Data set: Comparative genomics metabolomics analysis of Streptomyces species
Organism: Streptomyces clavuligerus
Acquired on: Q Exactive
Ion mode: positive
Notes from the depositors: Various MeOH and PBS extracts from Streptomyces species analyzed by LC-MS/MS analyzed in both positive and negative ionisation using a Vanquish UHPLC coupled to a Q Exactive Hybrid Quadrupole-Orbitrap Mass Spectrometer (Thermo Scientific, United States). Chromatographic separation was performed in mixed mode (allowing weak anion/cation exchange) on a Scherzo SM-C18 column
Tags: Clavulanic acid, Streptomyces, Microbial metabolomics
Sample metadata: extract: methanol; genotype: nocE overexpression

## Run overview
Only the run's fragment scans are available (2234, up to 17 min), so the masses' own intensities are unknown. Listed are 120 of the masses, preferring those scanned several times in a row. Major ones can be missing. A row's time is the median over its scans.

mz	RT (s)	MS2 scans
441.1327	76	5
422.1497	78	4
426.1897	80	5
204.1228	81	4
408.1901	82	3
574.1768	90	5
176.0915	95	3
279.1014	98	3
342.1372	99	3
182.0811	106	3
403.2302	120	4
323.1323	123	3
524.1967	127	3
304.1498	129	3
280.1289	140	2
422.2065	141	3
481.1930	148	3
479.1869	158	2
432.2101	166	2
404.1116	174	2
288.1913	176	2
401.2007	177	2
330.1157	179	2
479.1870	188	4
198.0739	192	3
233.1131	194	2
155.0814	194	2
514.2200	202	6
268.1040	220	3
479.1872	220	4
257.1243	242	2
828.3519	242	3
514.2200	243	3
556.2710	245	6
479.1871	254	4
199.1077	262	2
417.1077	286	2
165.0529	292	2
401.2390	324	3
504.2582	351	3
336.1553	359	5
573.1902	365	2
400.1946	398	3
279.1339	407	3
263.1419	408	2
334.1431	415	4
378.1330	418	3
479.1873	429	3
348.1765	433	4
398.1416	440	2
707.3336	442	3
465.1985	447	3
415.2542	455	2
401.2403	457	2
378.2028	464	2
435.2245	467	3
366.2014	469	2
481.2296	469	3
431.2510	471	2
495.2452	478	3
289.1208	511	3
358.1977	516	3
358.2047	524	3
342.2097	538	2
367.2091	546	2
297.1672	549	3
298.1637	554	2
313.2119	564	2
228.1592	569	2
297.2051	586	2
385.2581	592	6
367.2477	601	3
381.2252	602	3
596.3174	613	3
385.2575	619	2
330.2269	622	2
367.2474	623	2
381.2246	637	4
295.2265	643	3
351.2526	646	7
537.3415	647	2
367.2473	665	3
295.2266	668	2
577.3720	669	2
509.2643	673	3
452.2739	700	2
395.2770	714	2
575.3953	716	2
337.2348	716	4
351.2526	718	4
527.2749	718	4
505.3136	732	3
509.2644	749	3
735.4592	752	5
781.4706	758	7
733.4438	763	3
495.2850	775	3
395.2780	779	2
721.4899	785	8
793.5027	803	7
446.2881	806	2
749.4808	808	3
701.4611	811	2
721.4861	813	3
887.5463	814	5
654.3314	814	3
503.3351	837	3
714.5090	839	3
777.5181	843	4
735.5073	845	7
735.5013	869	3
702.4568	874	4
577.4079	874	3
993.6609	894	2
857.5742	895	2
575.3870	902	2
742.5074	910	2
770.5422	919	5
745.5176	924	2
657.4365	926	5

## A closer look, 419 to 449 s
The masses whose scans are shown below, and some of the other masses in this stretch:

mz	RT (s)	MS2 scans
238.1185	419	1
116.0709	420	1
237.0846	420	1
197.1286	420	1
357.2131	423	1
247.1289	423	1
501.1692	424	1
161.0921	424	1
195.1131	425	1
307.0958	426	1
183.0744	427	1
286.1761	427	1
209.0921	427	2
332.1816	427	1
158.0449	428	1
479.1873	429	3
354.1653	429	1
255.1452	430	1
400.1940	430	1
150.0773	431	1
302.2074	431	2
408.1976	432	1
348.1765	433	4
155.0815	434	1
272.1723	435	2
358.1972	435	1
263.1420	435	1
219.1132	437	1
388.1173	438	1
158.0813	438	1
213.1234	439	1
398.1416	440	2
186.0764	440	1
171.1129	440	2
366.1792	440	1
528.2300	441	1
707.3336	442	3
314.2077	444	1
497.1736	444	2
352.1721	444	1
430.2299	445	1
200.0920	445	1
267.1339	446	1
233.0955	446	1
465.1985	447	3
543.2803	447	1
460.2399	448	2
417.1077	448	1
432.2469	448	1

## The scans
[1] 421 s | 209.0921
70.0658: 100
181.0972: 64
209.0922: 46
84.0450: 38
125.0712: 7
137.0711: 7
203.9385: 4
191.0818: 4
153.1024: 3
Composition C10H13N2O3+; not identified further. Likely class: Carboxylic acids and derivatives.
Peak assignments:
  70.0658: C4H8N+
  84.0450: C4H6NO+
  125.0712: C6H9N2O+
  137.0711: C7H9N2O+
  181.0972: C9H13N2O2+
  209.0922: precursor

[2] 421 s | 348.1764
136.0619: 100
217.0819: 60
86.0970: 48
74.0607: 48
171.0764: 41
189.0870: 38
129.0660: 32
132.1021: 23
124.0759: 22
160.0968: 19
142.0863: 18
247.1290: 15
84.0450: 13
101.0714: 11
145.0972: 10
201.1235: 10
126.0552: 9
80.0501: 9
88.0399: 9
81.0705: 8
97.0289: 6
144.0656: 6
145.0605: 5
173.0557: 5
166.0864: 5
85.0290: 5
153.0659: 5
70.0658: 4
Best ion formula, uncertain: C14H26N3O7+.
Structure candidates for C14H25N3O7 [M+H]+, most likely first:
  10% Thr-Asp-Ile, CCC(C)C(NC(=O)C(CC(=O)O)NC(=O)C(N)C(C)O)C(=O)O
  7% Leu-Asp-Thr, CC(C)CC(N)C(=O)NC(CC(=O)O)C(=O)NC(C(=O)O)C(C)O
  7% Thr-Asp-Leu, CC(C)CC(NC(=O)C(CC(=O)O)NC(=O)C(N)C(C)O)C(=O)O
  5% Ser-Glu-Ile, CCC(C)C(NC(=O)C(CCC(=O)O)NC(=O)C(N)CO)C(=O)O
  4% Ser-Glu-Leu, CC(C)CC(NC(=O)C(CCC(=O)O)NC(=O)C(N)CO)C(=O)O
  67% none of these
Peak assignments:
  70.0658: C4H8N+
  74.0607: C3H8NO+
  80.0501: C5H6N+
  81.0705: C6H9+
  84.0450: C4H6NO+
  85.0290: C4H5O2+
  86.0970: C5H12N+
  88.0399: C3H6NO2+
  97.0289: C5H5O2+
  101.0714: C4H9N2O+
  124.0759: C7H10NO+
  126.0552: C6H8NO2+
  129.0660: C5H9N2O2+
  132.1021: C6H14NO2+
  142.0863: C7H12NO2+
  144.0656: C6H10NO3+
  145.0605: C5H9N2O3+
  145.0972: C6H13N2O2+
  153.0659: C7H9N2O2+
  160.0968: C7H14NO3+
  166.0864: C9H12NO2+
  171.0764: C7H11N2O3+
  173.0557: C6H9N2O4+
  189.0870: C7H13N2O4+
  201.1235: C9H17N2O3+
  217.0819: C8H13N2O5+
  247.1290: C10H19N2O5+

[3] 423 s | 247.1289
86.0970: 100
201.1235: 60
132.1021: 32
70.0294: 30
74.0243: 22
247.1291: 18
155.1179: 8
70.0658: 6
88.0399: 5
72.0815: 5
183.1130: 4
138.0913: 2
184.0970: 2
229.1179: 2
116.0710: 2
Likely formula C10H18N2O5 ([M+H]+, ion C10H19N2O5+).
Structure candidates for C10H18N2O5 [M+H]+, most likely first:
  37% beta-Aspartylleucine, CC(C)CC(NC(=O)CC(N)C(=O)O)C(=O)O
  3% Asp-Ile, CCC(C)C(NC(=O)C(N)CC(=O)O)C(=O)O
  60% none of these
Peak assignments:
  70.0294: C3H4NO+
  70.0658: C4H8N+
  72.0815: C4H10N+
  74.0243: C2H4NO2+
  86.0970: C5H12N+
  88.0399: C3H6NO2+
  132.1021: C6H14NO2+
  155.1179: C8H15N2O+
  183.1130: C9H15N2O2+
  201.1235: C9H17N2O3+
  247.1291: precursor

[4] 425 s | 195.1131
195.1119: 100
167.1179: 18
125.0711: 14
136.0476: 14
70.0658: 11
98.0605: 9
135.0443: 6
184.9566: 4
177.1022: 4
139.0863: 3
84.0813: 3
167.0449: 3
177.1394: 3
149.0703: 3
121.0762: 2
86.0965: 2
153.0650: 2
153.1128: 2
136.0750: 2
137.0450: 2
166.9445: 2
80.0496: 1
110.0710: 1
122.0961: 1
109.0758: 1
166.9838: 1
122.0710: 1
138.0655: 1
Likely formula C10H14N2O2 ([M+H]+, ion C10H15N2O2+). Likely class: Carboxylic acids and derivatives.
Structure candidates for C10H14N2O2 [M+H]+, most likely first:
  38% O=C1C2CCCN2C(=O)C2CCCN12
  62% none of these
Peak assignments:
  70.0658: C4H8N+
  80.0496: C5H6N+
  84.0813: C5H10N+
  86.0965: C5H12N+
  98.0605: C5H8NO+
  109.0758: C6H9N2+
  121.0762: C7H9N2+
  122.0961: C8H12N+
  125.0711: C6H9N2O+
  135.0443: C8H7O2+
  136.0750: C8H10NO+
  139.0863: C7H11N2O+
  149.0703: C8H9N2O+
  167.1179: C9H15N2O+
  177.1022: C10H13N2O+
  195.1119: precursor

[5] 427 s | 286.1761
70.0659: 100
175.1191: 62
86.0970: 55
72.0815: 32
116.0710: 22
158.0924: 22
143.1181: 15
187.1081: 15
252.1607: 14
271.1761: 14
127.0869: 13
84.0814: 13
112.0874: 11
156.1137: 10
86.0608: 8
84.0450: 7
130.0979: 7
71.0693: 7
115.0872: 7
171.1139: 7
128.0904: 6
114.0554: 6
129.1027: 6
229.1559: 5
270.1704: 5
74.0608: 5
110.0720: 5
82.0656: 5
Likely formula C13H23N3O4 ([M+H]+, ion C13H24N3O4+).
Peak assignments:
  70.0659: C4H8N+
  72.0815: C4H10N+
  74.0608: C3H8NO+
  82.0656: C5H8N+
  84.0450: C4H6NO+
  84.0814: C5H10N+
  86.0608: C4H8NO+
  86.0970: C5H12N+
  110.0720: C5H8N3+
  112.0874: C5H10N3+
  114.0554: C5H8NO2+
  115.0872: C5H11N2O+
  116.0710: C5H10NO2+
  127.0869: C6H11N2O+
  129.1027: C6H13N2O+
  130.0979: C5H12N3O+
  143.1181: C7H15N2O+
  156.1137: C7H14N3O+
  158.0924: C6H12N3O2+
  171.1139: C8H15N2O2+
  187.1081: C8H15N2O3+
  229.1559: C11H21N2O3+

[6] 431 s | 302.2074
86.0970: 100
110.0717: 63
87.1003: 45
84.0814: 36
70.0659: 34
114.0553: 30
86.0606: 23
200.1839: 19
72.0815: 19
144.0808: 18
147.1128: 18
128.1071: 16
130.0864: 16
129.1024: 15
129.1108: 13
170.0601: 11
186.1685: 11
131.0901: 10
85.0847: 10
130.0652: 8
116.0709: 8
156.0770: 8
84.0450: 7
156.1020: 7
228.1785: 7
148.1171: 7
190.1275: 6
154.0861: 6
Likely formula C14H27N3O4 ([M+H]+, ion C14H28N3O4+).
Peak assignments:
  70.0659: C4H8N+
  72.0815: C4H10N+
  84.0450: C4H6NO+
  84.0814: C5H10N+
  86.0606: C4H8NO+
  86.0970: C5H12N+
  110.0717: C5H8N3+
  114.0553: C5H8NO2+
  116.0709: C5H10NO2+
  128.1071: C7H14NO+
  129.1024: C6H13N2O+
  130.0652: C9H8N+
  130.0864: C6H12NO2+
  144.0808: C10H10N+
  147.1128: C6H15N2O2+
  154.0861: C8H12NO2+
  156.0770: C6H10N3O2+
  156.1020: C8H14NO2+

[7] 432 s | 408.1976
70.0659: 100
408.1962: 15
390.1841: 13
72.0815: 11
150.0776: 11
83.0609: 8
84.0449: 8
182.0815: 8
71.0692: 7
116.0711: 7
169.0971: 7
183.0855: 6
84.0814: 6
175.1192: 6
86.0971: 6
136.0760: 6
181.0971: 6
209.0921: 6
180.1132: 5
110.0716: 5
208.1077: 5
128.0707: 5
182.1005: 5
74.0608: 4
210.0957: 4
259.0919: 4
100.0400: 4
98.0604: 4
Low-mass fragments fit 150.0776 C6H8N5+, 136.0760 C8H10NO+, 116.0711 C5H10NO2+, 110.0716 C5H8N3+, 86.0971 C5H12N+, 84.0814 C5H10N+, 84.0449 C4H6NO+, 83.0609 C4H7N2+, 72.0815 C4H10N+, 70.0659 C4H8N+.

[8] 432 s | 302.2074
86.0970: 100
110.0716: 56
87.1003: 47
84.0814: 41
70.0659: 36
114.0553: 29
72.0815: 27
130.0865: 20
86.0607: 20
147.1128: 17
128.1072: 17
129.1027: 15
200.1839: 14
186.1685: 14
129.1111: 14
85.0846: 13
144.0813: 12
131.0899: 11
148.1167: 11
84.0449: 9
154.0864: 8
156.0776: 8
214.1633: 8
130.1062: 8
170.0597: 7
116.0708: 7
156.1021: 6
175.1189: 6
Likely formula C14H27N3O4 ([M+H]+, ion C14H28N3O4+).
Peak assignments:
  70.0659: C4H8N+
  72.0815: C4H10N+
  84.0449: C4H6NO+
  84.0814: C5H10N+
  86.0607: C4H8NO+
  86.0970: C5H12N+
  110.0716: C5H8N3+
  114.0553: C5H8NO2+
  116.0708: C5H10NO2+
  128.1072: C7H14NO+
  129.1027: C6H13N2O+
  130.0865: C6H12NO2+
  144.0813: C10H10N+
  147.1128: C6H15N2O2+
  154.0864: C8H12NO2+
  156.0776: C6H10N3O2+
  156.1021: C8H14NO2+

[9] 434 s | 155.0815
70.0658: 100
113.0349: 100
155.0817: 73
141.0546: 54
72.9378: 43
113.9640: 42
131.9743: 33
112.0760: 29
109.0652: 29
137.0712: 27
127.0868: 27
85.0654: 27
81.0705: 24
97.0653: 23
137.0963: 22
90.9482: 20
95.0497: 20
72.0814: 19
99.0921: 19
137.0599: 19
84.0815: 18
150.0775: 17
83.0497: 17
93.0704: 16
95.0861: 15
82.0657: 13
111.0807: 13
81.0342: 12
Composition C7H11N2O2+; not identified further. May be an in-source fragment.
Peak assignments:
  70.0658: C4H8N+
  72.0814: C4H10N+
  81.0342: C5H5O+
  81.0705: C6H9+
  82.0657: C5H8N+
  83.0497: C5H7O+
  84.0815: C5H10N+
  85.0654: C5H9O+
  95.0497: C6H7O+
  97.0653: C6H9O+
  99.0921: C5H11N2+
  112.0760: C6H10NO+
  113.0349: C4H5N2O2+
  127.0868: C6H11N2O+
  137.0712: C7H9N2O+
  155.0817: precursor

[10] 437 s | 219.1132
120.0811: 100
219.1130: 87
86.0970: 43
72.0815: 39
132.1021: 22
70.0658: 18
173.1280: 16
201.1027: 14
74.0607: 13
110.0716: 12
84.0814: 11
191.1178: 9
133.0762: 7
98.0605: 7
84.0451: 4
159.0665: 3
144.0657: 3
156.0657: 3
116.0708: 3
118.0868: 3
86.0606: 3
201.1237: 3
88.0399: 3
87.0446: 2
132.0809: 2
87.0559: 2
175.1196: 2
Best ion formula, uncertain: C12H15N2O2+.
Peak assignments:
  70.0658: C4H8N+
  72.0815: C4H10N+
  74.0607: C3H8NO+
  84.0814: C5H10N+
  98.0605: C5H8NO+
  120.0811: C8H10N+
  133.0762: C8H9N2+
  191.1178: C11H15N2O+
  201.1027: C12H13N2O+
  219.1130: precursor

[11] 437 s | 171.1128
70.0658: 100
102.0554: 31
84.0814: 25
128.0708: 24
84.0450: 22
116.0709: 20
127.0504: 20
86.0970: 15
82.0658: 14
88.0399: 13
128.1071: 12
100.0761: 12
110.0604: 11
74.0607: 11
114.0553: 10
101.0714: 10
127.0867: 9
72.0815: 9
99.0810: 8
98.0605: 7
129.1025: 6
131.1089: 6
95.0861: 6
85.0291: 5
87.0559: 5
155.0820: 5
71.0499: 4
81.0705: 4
Composition C8H15N2O2+; not identified further.
Peak assignments:
  70.0658: C4H8N+
  71.0499: C4H7O+
  72.0815: C4H10N+
  74.0607: C3H8NO+
  82.0658: C5H8N+
  84.0450: C4H6NO+
  84.0814: C5H10N+
  85.0291: C4H5O2+
  86.0970: C5H12N+
  87.0559: C3H7N2O+
  88.0399: C3H6NO2+
  95.0861: C7H11+
  98.0605: C5H8NO+
  99.0810: C6H11O+
  100.0761: C5H10NO+
  101.0714: C4H9N2O+
  102.0554: C4H8NO2+
  110.0604: C6H8NO+
  114.0553: C5H8NO2+
  116.0709: C5H10NO2+
  127.0504: C5H7N2O2+
  127.0867: C6H11N2O+
  128.0708: C6H10NO2+
  128.1071: C7H14NO+
  129.1025: C6H13N2O+
  155.0820: C7H11N2O2+

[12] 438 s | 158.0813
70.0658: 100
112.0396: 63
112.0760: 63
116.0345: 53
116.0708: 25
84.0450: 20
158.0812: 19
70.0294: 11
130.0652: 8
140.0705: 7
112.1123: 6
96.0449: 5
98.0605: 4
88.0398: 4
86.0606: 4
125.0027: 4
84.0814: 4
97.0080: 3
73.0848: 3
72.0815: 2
Likely formula C7H11NO3 ([M+H]+, ion C7H12NO3+).
Structure candidates for C7H11NO3 [M+H]+, most likely first:
  46% N-acetylproline, CC(=O)N1CCCC1C(=O)O
  3% 2-(but-3-enoylamino)propanoic acid, C=CCC(=O)NC(C)C(=O)O
  51% none of these
Peak assignments:
  70.0294: C3H4NO+
  70.0658: C4H8N+
  84.0450: C4H6NO+
  86.0606: C4H8NO+
  88.0398: C3H6NO2+
  96.0449: C5H6NO+
  98.0605: C5H8NO+
  112.0396: C5H6NO2+
  112.0760: C6H10NO+
  116.0345: C4H6NO3+
  116.0708: C5H10NO2+
  140.0705: C7H10NO2+
  158.0812: precursor

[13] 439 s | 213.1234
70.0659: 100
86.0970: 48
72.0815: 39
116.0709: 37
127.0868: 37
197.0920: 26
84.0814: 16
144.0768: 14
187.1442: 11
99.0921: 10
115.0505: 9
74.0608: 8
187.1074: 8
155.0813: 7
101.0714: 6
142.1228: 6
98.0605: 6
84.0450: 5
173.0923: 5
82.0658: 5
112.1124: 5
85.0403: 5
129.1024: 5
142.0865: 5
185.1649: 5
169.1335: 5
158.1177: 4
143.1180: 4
Likely formula C10H16N2O3 ([M+H]+, ion C10H17N2O3+). Likely class: Carboxylic acids and derivatives.
Structure candidates for C10H16N2O3 [M+H]+, most likely first:
  44% Pro-Pro, O=C(O)C1CCCN1C(=O)C1CCCN1
  56% none of these
Peak assignments:
  70.0659: C4H8N+
  72.0815: C4H10N+
  74.0608: C3H8NO+
  82.0658: C5H8N+
  84.0450: C4H6NO+
  84.0814: C5H10N+
  85.0403: C3H5N2O+
  86.0970: C5H12N+
  98.0605: C5H8NO+
  99.0921: C5H11N2+
  101.0714: C4H9N2O+
  112.1124: C7H14N+
  115.0505: C4H7N2O2+
  116.0709: C5H10NO2+
  127.0868: C6H11N2O+
  129.1024: C6H13N2O+
  142.0865: C7H12NO2+
  142.1228: C8H16NO+
  143.1180: C7H15N2O+
  155.0813: C7H11N2O2+
  158.1177: C8H16NO2+
  169.1335: C9H17N2O+
  173.0923: C7H13N2O3+
  187.1074: C8H15N2O3+
  197.0920: C9H13N2O3+

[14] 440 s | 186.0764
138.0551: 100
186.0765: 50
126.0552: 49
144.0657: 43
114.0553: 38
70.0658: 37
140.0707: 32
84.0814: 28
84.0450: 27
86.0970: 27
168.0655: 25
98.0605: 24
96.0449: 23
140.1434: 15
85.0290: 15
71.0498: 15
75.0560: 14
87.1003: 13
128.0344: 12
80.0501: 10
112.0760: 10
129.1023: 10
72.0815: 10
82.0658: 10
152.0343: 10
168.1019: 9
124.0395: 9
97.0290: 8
Composition C8H12NO4+; not identified further.
Peak assignments:
  70.0658: C4H8N+
  71.0498: C4H7O+
  72.0815: C4H10N+
  80.0501: C5H6N+
  82.0658: C5H8N+
  84.0450: C4H6NO+
  84.0814: C5H10N+
  85.0290: C4H5O2+
  86.0970: C5H12N+
  96.0449: C5H6NO+
  97.0290: C5H5O2+
  98.0605: C5H8NO+
  112.0760: C6H10NO+
  114.0553: C5H8NO2+
  124.0395: C6H6NO2+
  126.0552: C6H8NO2+
  128.0344: C5H6NO3+
  138.0551: C7H8NO2+
  140.0707: C7H10NO2+
  144.0657: C6H10NO3+
  152.0343: C7H6NO3+
  168.0655: C8H10NO3+
  186.0765: precursor

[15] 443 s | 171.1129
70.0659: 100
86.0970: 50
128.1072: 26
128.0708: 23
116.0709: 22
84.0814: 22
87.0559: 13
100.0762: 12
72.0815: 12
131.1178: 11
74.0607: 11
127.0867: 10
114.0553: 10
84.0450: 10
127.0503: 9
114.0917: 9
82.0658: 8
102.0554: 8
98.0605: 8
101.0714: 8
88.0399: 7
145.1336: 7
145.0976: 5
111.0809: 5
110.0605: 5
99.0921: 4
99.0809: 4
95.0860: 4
Composition C8H15N2O2+; not identified further.
Peak assignments:
  70.0659: C4H8N+
  72.0815: C4H10N+
  74.0607: C3H8NO+
  82.0658: C5H8N+
  84.0450: C4H6NO+
  84.0814: C5H10N+
  86.0970: C5H12N+
  87.0559: C3H7N2O+
  88.0399: C3H6NO2+
  98.0605: C5H8NO+
  99.0921: C5H11N2+
  100.0762: C5H10NO+
  101.0714: C4H9N2O+
  102.0554: C4H8NO2+
  110.0605: C6H8NO+
  111.0809: C7H11O+
  114.0553: C5H8NO2+
  114.0917: C6H12NO+
  116.0709: C5H10NO2+
  127.0503: C5H7N2O2+
  127.0867: C6H11N2O+
  128.0708: C6H10NO2+
  128.1072: C7H14NO+
  145.0976: C6H13N2O2+

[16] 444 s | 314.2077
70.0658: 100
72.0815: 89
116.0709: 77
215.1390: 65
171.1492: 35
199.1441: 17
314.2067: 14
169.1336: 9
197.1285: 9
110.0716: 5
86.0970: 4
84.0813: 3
Tentatively Val-Val-Pro, CC(C)C(N)C(=O)NC(C(=O)N1CCCC1C(=O)O)C(C)C or a related isomer (C15H27N3O4, [M+H]+). Likely class: Carboxylic acids and derivatives.
Peak assignments:
  70.0658: C4H8N+
  72.0815: C4H10N+
  86.0970: C5H12N+
  110.0716: C5H8N3+
  116.0709: C5H10NO2+
  169.1336: C9H17N2O+
  171.1492: C9H19N2O+
  197.1285: C10H17N2O2+
  199.1441: C10H19N2O2+
  215.1390: C10H19N2O3+
  314.2067: precursor

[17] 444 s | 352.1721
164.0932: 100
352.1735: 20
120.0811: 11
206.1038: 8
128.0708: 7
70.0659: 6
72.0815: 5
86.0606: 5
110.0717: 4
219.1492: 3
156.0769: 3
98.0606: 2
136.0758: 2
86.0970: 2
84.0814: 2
Low-mass fragments fit 164.0932 C7H10N5+, 128.0708 C6H10NO2+, 120.0811 C8H10N+, 86.0606 C4H8NO+, 72.0815 C4H10N+, 70.0659 C4H8N+.

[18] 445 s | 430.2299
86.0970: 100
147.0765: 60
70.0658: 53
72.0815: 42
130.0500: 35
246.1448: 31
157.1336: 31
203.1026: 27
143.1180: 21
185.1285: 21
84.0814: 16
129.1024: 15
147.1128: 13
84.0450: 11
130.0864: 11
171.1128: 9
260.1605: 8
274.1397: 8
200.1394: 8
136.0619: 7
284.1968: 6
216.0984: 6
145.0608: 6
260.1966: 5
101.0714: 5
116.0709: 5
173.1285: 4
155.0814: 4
Low-mass fragments fit 171.1128 C8H15N2O2+, 157.1336 C8H17N2O+, 147.1128 C6H15N2O2+, 147.0765 C5H11N2O3+, 145.0608 C5H9N2O3+, 143.1180 C7H15N2O+, 136.0619 C5H6N5+, 130.0864 C6H12NO2+, 130.0500 C5H8NO3+, 129.1024 C6H13N2O+, 101.0714 C4H9N2O+, 86.0970 C5H12N+, 84.0814 C5H10N+, 84.0450 C4H6NO+, 72.0815 C4H10N+, 70.0658 C4H8N+. Formula candidates: C18H32N5O7+ 0.13.

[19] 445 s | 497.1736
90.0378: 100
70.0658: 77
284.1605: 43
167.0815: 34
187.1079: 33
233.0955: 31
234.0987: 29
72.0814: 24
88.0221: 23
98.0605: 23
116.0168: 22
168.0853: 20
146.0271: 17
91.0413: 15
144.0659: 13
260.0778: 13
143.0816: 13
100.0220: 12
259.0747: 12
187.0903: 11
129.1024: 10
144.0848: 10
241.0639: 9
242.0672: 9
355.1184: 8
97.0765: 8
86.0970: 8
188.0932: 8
Low-mass fragments fit 167.0815 C8H11N2O2+, 144.0659 C6H10NO3+, 143.0816 C6H11N2O2+, 129.1024 C6H13N2O+, 98.0605 C5H8NO+, 97.0765 C5H9N2+, 86.0970 C5H12N+, 72.0814 C4H10N+, 70.0658 C4H8N+. Formula candidates: C18H33N4O8S2+ 0.09.

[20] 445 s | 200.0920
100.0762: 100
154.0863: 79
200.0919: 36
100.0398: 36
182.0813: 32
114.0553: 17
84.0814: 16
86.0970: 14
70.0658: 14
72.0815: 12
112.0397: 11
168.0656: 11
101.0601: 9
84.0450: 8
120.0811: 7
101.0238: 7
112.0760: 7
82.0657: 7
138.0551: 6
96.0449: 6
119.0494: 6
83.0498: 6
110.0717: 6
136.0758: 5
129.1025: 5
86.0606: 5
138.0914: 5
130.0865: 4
Composition C9H14NO4+; not identified further.
Peak assignments:
  70.0658: C4H8N+
  72.0815: C4H10N+
  82.0657: C5H8N+
  83.0498: C5H7O+
  84.0450: C4H6NO+
  84.0814: C5H10N+
  86.0606: C4H8NO+
  86.0970: C5H12N+
  96.0449: C5H6NO+
  100.0398: C4H6NO2+
  100.0762: C5H10NO+
  101.0238: C4H5O3+
  101.0601: C5H9O2+
  112.0397: C5H6NO2+
  112.0760: C6H10NO+
  114.0553: C5H8NO2+
  119.0494: C8H7O+
  120.0811: C8H10N+
  130.0865: C6H12NO2+
  136.0758: C8H10NO+
  138.0551: C7H8NO2+
  138.0914: C8H12NO+
  154.0863: C8H12NO2+
  168.0656: C8H10NO3+
  182.0813: C9H12NO3+
  200.0919: precursor

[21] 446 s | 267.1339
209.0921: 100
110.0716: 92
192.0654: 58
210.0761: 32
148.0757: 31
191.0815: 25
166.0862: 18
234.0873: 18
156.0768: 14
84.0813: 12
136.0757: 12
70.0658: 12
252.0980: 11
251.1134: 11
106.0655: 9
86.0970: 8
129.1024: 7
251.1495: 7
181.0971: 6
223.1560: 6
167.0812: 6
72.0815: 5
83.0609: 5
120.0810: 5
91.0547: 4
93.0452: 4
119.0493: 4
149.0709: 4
Tentatively H-Thr-Phe-OH, CC(O)C(N)C(=O)NC(Cc1ccccc1)C(=O)O or a related isomer (C13H18N2O4, [M+H]+). A better scan would help confirm this.
Structure candidates for C13H18N2O4 [M+H]+, most likely first:
  17% H-Thr-Phe-OH, CC(O)C(N)C(=O)NC(Cc1ccccc1)C(=O)O
  83% none of these
Peak assignments:
  70.0658: C4H8N+
  72.0815: C4H10N+
  83.0609: C4H7N2+
  84.0813: C5H10N+
  86.0970: C5H12N+
  91.0547: C7H7+
  93.0452: C5H5N2+
  106.0655: C7H8N+
  119.0493: C8H7O+
  120.0810: C8H10N+
  129.1024: C6H13N2O+
  136.0757: C8H10NO+
  148.0757: C9H10NO+
  149.0709: C8H9N2O+
  166.0862: C9H12NO2+
  167.0812: C8H11N2O2+
  181.0971: C9H13N2O2+
  191.0815: C10H11N2O2+
  192.0654: C10H10NO3+
  209.0921: C10H13N2O3+
  210.0761: C10H12NO4+

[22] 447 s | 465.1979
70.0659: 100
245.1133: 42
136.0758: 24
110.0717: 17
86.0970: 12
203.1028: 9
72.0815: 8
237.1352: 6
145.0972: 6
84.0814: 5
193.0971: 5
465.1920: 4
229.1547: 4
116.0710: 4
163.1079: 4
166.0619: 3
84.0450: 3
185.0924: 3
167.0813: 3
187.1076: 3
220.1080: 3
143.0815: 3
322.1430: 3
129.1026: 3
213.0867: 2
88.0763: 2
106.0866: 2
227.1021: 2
Low-mass fragments fit 145.0972 C6H13N2O2+, 136.0758 C8H10NO+, 110.0717 C5H8N3+, 86.0970 C5H12N+, 84.0814 C5H10N+, 72.0815 C4H10N+.

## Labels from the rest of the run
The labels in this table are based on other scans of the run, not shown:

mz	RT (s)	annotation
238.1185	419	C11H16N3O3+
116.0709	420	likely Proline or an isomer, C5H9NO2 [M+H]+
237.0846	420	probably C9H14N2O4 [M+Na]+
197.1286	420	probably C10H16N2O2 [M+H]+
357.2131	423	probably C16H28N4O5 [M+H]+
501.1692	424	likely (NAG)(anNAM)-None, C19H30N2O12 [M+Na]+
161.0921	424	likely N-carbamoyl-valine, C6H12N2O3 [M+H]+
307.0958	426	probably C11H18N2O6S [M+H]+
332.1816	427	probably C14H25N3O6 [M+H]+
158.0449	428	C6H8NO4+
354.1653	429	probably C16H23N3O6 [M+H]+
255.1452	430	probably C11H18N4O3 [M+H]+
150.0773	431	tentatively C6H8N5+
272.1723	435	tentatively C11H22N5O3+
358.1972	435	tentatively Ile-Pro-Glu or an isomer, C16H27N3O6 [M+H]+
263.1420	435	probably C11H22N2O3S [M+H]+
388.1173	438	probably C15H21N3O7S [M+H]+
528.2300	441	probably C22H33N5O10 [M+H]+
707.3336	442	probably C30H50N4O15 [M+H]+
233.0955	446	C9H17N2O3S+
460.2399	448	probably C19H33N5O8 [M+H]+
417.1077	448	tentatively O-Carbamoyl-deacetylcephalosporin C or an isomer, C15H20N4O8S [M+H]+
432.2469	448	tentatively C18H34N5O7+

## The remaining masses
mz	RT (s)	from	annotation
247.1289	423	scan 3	probably C10H18N2O5 [M+H]+
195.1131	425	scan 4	probably C10H14N2O2 [M+H]+
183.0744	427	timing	probably [M+Na]+ of the molecule that gives 161.0921 (likely N-carbamoyl-valine)
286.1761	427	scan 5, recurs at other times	probably C13H23N3O4 [M+H]+ (perhaps background, or a peak's tail)
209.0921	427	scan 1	C10H13N2O3+
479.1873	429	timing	probably [M+H]+ of the molecule that gives 501.1692 (likely (NAG)(anNAM)-None)
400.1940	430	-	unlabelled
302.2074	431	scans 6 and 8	probably C14H27N3O4 [M+H]+
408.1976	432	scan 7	unlabelled
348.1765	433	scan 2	tentatively C14H26N3O7+
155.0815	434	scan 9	C7H11N2O2+
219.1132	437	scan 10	tentatively C12H15N2O2+
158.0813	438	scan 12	probably C7H11NO3 [M+H]+
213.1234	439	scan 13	probably C10H16N2O3 [M+H]+
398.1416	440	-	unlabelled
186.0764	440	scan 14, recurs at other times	C8H12NO4+ (perhaps background, or a peak's tail)
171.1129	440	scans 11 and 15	C8H15N2O2+
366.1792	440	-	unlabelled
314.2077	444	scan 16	tentatively Val-Val-Pro or an isomer, C15H27N3O4 [M+H]+
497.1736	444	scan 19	unlabelled
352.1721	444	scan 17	unlabelled
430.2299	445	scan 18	unlabelled
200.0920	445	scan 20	C9H14NO4+
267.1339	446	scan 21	tentatively H-Thr-Phe-OH or an isomer, C13H18N2O4 [M+H]+
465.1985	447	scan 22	unlabelled
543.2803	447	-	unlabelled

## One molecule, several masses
- At 424 s, 2 masses probably come from one molecule, likely (NAG)(anNAM)-None (C19H30N2O12): 501.1692 [M+Na]+ and 479.1873 [M+H]+.
- At 424 s, 2 masses probably come from one molecule, likely N-carbamoyl-valine (C6H12N2O3): 161.0921 [M+H]+ and 183.0744 [M+Na]+.